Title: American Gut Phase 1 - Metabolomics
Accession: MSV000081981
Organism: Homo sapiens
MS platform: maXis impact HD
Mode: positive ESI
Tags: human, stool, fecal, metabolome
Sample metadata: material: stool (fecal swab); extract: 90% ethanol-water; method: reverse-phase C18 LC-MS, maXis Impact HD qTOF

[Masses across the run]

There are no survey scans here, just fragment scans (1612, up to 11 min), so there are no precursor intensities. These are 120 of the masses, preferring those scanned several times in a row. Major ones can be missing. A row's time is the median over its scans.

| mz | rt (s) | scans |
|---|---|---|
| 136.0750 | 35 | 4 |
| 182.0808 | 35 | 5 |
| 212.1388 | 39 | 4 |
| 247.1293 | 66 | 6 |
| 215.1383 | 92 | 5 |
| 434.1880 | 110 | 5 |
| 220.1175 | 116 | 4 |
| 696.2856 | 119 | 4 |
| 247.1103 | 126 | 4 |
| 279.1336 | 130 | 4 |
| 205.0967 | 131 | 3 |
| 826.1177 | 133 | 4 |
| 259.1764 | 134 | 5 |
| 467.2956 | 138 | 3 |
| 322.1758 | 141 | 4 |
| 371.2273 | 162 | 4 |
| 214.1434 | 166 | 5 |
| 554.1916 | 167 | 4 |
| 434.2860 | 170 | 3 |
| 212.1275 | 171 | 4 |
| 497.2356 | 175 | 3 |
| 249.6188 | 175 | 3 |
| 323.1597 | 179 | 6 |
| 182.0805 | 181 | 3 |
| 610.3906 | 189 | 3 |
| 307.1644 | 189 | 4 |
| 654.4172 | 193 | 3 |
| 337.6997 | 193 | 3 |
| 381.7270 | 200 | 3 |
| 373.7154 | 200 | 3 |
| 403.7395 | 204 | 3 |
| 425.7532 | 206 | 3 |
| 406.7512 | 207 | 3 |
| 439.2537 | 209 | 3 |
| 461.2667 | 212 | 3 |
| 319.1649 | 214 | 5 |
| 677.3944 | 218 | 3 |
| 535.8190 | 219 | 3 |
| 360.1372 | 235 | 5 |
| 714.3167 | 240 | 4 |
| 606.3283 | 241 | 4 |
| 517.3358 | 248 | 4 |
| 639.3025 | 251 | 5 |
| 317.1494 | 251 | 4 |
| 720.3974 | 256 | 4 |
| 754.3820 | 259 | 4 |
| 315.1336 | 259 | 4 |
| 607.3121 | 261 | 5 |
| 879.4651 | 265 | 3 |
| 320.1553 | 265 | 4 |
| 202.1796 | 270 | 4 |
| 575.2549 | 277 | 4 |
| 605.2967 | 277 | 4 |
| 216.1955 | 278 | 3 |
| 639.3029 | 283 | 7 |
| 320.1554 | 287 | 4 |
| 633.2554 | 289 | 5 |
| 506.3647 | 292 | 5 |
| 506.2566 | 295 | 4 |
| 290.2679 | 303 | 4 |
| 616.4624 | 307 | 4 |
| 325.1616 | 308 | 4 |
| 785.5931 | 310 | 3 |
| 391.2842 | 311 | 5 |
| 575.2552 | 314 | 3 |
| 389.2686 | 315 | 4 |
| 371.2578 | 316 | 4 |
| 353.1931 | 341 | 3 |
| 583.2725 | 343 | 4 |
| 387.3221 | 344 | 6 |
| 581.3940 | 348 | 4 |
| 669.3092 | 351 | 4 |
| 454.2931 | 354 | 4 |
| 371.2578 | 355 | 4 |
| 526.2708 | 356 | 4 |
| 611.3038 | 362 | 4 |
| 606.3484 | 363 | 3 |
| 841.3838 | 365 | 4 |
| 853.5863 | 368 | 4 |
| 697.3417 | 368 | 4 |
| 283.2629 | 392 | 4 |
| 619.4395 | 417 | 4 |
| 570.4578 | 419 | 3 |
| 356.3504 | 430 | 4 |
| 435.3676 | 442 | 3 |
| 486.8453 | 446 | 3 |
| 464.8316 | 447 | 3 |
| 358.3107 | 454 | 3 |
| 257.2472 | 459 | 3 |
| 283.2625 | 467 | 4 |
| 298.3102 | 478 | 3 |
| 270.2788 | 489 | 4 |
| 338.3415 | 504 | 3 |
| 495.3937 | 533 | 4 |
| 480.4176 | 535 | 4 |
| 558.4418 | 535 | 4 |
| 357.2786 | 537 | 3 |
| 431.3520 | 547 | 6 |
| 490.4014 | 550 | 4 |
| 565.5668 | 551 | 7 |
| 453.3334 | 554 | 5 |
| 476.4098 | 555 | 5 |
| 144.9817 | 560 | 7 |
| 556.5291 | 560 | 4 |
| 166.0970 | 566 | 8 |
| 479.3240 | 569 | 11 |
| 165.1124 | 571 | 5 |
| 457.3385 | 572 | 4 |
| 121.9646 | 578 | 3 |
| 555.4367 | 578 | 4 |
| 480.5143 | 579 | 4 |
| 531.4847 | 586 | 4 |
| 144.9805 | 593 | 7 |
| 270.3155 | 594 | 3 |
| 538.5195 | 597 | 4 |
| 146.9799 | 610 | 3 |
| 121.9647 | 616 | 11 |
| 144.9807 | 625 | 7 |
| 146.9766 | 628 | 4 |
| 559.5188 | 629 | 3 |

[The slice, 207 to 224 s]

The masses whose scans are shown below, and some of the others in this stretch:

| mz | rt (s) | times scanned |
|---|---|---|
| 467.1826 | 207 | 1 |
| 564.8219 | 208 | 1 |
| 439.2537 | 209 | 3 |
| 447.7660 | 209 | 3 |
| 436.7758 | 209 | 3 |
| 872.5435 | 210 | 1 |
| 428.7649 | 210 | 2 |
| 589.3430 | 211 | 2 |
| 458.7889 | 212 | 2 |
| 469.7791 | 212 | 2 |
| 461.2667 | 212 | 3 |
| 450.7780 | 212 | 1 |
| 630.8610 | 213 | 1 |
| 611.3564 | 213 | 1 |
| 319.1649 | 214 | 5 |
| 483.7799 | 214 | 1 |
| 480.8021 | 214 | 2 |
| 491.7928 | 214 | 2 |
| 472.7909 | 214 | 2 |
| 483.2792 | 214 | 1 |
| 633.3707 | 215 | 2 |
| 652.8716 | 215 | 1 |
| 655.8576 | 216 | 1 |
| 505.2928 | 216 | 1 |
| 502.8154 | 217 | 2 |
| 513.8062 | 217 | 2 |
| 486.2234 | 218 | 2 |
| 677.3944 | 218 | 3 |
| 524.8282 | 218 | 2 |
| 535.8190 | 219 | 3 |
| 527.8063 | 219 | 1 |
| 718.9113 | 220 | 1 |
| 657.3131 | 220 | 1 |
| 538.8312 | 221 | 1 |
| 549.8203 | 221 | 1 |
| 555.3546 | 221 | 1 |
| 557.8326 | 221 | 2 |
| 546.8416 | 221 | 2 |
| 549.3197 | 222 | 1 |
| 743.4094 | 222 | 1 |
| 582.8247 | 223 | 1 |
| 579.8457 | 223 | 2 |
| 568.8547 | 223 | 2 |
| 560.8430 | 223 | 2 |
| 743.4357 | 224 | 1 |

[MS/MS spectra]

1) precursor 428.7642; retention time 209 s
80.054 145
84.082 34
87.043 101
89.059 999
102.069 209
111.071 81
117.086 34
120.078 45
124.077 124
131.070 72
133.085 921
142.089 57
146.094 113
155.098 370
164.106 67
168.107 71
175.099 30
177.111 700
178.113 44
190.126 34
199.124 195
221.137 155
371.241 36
Fragments with one fitting formula: 89.059 C4H9O2+, 87.043 C4H7O2+.

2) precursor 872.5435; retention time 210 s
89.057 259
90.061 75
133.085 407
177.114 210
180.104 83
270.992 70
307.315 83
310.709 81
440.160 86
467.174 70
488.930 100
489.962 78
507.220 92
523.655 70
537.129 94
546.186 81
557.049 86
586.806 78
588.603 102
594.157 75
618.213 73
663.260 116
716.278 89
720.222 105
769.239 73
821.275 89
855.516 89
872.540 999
Tentative composition C38H82NO20+.

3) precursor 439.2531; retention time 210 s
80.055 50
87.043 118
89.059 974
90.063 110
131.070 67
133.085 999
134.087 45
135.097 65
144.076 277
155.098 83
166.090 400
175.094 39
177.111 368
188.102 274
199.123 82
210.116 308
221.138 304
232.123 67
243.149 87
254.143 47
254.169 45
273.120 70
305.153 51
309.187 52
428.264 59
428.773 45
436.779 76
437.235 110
Tentative composition C20H39O10+. This ion alone may not settle the call.

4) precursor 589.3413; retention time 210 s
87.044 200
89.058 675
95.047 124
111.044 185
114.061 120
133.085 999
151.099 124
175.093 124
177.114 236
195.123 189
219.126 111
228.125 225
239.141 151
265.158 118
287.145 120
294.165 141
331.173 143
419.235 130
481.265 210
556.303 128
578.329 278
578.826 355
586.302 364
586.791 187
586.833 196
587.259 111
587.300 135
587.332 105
Tentative composition C26H53O14+. A better scan would help confirm this.

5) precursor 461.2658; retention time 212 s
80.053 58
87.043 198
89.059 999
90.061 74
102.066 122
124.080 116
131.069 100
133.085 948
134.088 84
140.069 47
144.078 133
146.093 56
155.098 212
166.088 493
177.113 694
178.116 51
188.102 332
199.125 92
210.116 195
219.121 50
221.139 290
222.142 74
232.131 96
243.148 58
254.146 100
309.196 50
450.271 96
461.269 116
Fragments with one fitting formula: 102.066 C3H8N3O+, 89.059 C4H9O2+.

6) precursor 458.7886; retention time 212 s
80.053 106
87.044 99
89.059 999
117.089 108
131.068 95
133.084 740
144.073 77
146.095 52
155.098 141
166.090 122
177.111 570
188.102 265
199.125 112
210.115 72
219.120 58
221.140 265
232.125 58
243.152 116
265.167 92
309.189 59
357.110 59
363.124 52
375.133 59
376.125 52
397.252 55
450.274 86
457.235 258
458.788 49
Fragments with one fitting formula: 146.095 C10H12N+, 89.059 C4H9O2+, 87.044 C4H7O2+.

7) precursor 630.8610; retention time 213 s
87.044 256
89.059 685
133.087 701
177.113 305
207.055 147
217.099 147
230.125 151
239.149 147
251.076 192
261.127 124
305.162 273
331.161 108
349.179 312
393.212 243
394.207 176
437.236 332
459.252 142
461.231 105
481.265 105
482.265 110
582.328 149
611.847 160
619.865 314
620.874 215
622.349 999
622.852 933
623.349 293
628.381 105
Fragments with one fitting formula: 89.059 C4H9O2+, 87.044 C4H7O2+.

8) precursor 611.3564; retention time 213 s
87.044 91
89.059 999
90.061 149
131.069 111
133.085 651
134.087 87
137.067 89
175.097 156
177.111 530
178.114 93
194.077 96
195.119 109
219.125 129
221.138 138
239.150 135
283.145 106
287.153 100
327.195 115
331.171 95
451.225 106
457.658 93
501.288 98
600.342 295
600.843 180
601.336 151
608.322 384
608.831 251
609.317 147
Fragments with one fitting formula: 89.059 C4H9O2+, 87.044 C4H7O2+.

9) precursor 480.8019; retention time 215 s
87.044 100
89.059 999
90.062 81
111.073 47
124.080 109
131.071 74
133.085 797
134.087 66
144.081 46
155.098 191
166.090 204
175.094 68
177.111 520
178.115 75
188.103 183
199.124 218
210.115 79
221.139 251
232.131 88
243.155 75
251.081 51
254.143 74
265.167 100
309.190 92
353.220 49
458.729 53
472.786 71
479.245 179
Fragments with one fitting formula: 131.071 C6H11O3+, 89.059 C4H9O2+, 87.044 C4H7O2+.

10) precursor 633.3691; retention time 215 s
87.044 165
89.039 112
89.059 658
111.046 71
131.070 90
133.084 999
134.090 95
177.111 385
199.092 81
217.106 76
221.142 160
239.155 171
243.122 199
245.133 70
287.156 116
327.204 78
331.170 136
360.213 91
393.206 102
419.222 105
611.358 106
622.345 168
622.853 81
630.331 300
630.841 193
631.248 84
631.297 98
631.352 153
Tentative composition C28H57O15+. A better scan would help confirm this.

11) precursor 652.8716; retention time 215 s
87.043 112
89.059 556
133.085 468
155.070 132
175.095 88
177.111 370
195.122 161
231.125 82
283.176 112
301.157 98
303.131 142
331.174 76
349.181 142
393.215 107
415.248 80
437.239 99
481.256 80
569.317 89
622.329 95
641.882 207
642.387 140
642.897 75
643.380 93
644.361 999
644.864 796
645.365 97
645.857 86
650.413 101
Fragments with one fitting formula: 155.070 C8H11O3+, 89.059 C4H9O2+, 87.043 C4H7O2+.

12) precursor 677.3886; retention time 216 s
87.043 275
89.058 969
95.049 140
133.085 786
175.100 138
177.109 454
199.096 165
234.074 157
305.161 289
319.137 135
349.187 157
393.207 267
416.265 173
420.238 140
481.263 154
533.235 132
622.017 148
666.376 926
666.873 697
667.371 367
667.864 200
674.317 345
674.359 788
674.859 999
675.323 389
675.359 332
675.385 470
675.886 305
Fragments with one fitting formula: 95.049 C6H7O+, 87.043 C4H7O2+.

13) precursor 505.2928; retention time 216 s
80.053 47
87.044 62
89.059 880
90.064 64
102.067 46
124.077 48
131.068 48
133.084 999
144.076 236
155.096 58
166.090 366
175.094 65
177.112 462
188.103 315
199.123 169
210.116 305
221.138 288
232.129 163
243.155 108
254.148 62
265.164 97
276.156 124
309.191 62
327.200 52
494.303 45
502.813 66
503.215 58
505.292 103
Fragments with one fitting formula: 144.076 C5H10N3O2+, 89.059 C4H9O2+, 87.044 C4H7O2+.

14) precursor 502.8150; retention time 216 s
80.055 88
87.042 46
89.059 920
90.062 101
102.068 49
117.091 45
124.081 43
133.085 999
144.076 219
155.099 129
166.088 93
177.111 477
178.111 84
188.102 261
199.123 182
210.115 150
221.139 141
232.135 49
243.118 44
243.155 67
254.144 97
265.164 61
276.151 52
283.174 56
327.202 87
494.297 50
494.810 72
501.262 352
Fragments with one fitting formula: 144.076 C5H10N3O2+, 89.059 C4H9O2+.

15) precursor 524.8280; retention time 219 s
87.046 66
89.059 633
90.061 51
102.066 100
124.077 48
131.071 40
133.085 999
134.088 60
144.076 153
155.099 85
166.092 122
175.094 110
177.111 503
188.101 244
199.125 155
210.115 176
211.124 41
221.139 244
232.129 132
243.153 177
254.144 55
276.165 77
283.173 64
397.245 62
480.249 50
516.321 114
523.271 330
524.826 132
Fragments with one fitting formula: 144.076 C5H10N3O2+, 102.066 C3H8N3O+, 89.059 C4H9O2+.

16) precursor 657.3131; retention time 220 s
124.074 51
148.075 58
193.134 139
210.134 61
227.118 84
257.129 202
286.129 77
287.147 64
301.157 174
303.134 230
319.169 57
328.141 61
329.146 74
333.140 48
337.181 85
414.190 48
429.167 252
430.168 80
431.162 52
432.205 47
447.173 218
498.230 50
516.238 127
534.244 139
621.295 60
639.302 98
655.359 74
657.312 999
Losses from the precursor: H2O to 639.302. Tentative formulas, best first: C33H45N4O10+ 0.13.

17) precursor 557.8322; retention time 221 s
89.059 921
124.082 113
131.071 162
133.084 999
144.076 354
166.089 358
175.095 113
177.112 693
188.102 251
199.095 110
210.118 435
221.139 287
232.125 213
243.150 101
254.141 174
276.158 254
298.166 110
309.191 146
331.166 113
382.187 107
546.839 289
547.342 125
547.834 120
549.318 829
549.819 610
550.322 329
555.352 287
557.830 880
Fragments with one fitting formula: 144.076 C5H10N3O2+, 131.071 C6H11O3+, 89.059 C4H9O2+.

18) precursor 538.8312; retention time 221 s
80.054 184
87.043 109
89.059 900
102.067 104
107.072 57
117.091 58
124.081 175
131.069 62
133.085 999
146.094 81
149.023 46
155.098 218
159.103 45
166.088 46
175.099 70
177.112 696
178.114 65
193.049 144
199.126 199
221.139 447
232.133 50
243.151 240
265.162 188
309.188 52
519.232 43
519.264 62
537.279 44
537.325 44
Fragments with one fitting formula: 117.091 C6H13O2+, 89.059 C4H9O2+.

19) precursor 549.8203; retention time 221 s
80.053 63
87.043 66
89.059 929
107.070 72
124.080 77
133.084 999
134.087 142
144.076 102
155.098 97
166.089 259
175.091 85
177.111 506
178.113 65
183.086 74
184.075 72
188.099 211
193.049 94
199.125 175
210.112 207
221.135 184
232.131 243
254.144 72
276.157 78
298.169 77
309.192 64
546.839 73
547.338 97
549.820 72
Fragments with one fitting formula: 144.076 C5H10N3O2+, 107.070 C4H11O3+, 89.059 C4H9O2+, 87.043 C4H7O2+.

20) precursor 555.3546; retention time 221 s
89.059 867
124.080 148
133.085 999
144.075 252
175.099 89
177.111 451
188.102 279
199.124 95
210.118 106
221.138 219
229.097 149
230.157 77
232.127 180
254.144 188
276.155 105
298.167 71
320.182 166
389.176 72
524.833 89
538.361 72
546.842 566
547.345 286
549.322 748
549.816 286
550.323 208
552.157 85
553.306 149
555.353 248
Tentative composition C30H51O9+. A better scan would help confirm this.

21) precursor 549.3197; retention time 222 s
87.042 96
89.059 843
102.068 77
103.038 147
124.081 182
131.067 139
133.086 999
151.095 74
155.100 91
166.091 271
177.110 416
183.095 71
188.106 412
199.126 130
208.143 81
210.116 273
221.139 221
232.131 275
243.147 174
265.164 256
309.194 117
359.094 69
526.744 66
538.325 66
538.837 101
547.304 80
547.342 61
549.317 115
Fragments with one fitting formula: 103.038 C4H7O3+, 89.059 C4H9O2+.

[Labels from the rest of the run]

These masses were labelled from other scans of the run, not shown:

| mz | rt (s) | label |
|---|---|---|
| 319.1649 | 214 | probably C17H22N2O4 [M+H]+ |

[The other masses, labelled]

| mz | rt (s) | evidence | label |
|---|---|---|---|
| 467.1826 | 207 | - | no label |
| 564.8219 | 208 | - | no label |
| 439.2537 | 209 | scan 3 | tentatively C20H39O10+ |
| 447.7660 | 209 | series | likely a PEG-type polymer or detergent, one of a series 44.026 Da apart in neutral mass |
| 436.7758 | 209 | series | likely a PEG-type polymer or detergent, one of a series 44.026 Da apart in neutral mass |
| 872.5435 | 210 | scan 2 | tentatively C38H82NO20+ |
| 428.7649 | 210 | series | likely a PEG-type polymer or detergent, one of a series 44.026 Da apart in neutral mass |
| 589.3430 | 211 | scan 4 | tentatively C26H53O14+, in a PEG-type series, so probably a contaminant |
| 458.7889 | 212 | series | likely a PEG-type polymer or detergent, one of a series 44.026 Da apart in neutral mass |
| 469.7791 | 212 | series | likely a PEG-type polymer or detergent, one of a series 44.026 Da apart in neutral mass |
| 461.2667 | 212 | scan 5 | no label |
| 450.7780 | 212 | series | likely a PEG-type polymer or detergent, one of a series 44.026 Da apart in neutral mass |
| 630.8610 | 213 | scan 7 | no label |
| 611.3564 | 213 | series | likely a PEG-type polymer or detergent, one of a series 44.026 Da apart in neutral mass |
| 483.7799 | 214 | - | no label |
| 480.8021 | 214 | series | likely a PEG-type polymer or detergent, one of a series 44.026 Da apart in neutral mass |
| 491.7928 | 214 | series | likely a PEG-type polymer or detergent, one of a series 44.026 Da apart in neutral mass |
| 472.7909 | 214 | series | likely a PEG-type polymer or detergent, one of a series 44.026 Da apart in neutral mass |
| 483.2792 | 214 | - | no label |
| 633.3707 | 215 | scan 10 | tentatively C28H57O15+, in a PEG-type series, so probably a contaminant |
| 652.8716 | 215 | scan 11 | no label |
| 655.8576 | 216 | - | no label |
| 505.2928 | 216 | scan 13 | no label |
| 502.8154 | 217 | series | likely a PEG-type polymer or detergent, one of a series 44.026 Da apart in neutral mass |
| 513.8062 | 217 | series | likely a PEG-type polymer or detergent, one of a series 44.026 Da apart in neutral mass |
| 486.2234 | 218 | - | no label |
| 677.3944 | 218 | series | likely a PEG-type polymer or detergent, one of a series 44.026 Da apart in neutral mass |
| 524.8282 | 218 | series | likely a PEG-type polymer or detergent, one of a series 44.026 Da apart in neutral mass |
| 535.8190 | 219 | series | likely a PEG-type polymer or detergent, one of a series 44.026 Da apart in neutral mass |
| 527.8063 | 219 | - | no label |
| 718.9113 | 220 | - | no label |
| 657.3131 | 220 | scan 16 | no label |
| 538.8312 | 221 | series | likely a PEG-type polymer or detergent, one of a series 44.026 Da apart in neutral mass |
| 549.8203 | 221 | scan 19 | no label |
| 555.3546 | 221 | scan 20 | tentatively C30H51O9+ |
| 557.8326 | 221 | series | likely a PEG-type polymer or detergent, one of a series 44.026 Da apart in neutral mass |
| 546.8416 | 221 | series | likely a PEG-type polymer or detergent, one of a series 44.026 Da apart in neutral mass |
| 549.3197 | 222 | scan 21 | no label |
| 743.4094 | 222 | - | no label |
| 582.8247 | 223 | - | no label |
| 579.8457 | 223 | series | likely a PEG-type polymer or detergent, one of a series 44.026 Da apart in neutral mass |
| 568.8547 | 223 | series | likely a PEG-type polymer or detergent, one of a series 44.026 Da apart in neutral mass |
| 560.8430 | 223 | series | likely a PEG-type polymer or detergent, one of a series 44.026 Da apart in neutral mass |
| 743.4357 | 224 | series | likely a PEG-type polymer or detergent, one of a series 44.026 Da apart in neutral mass |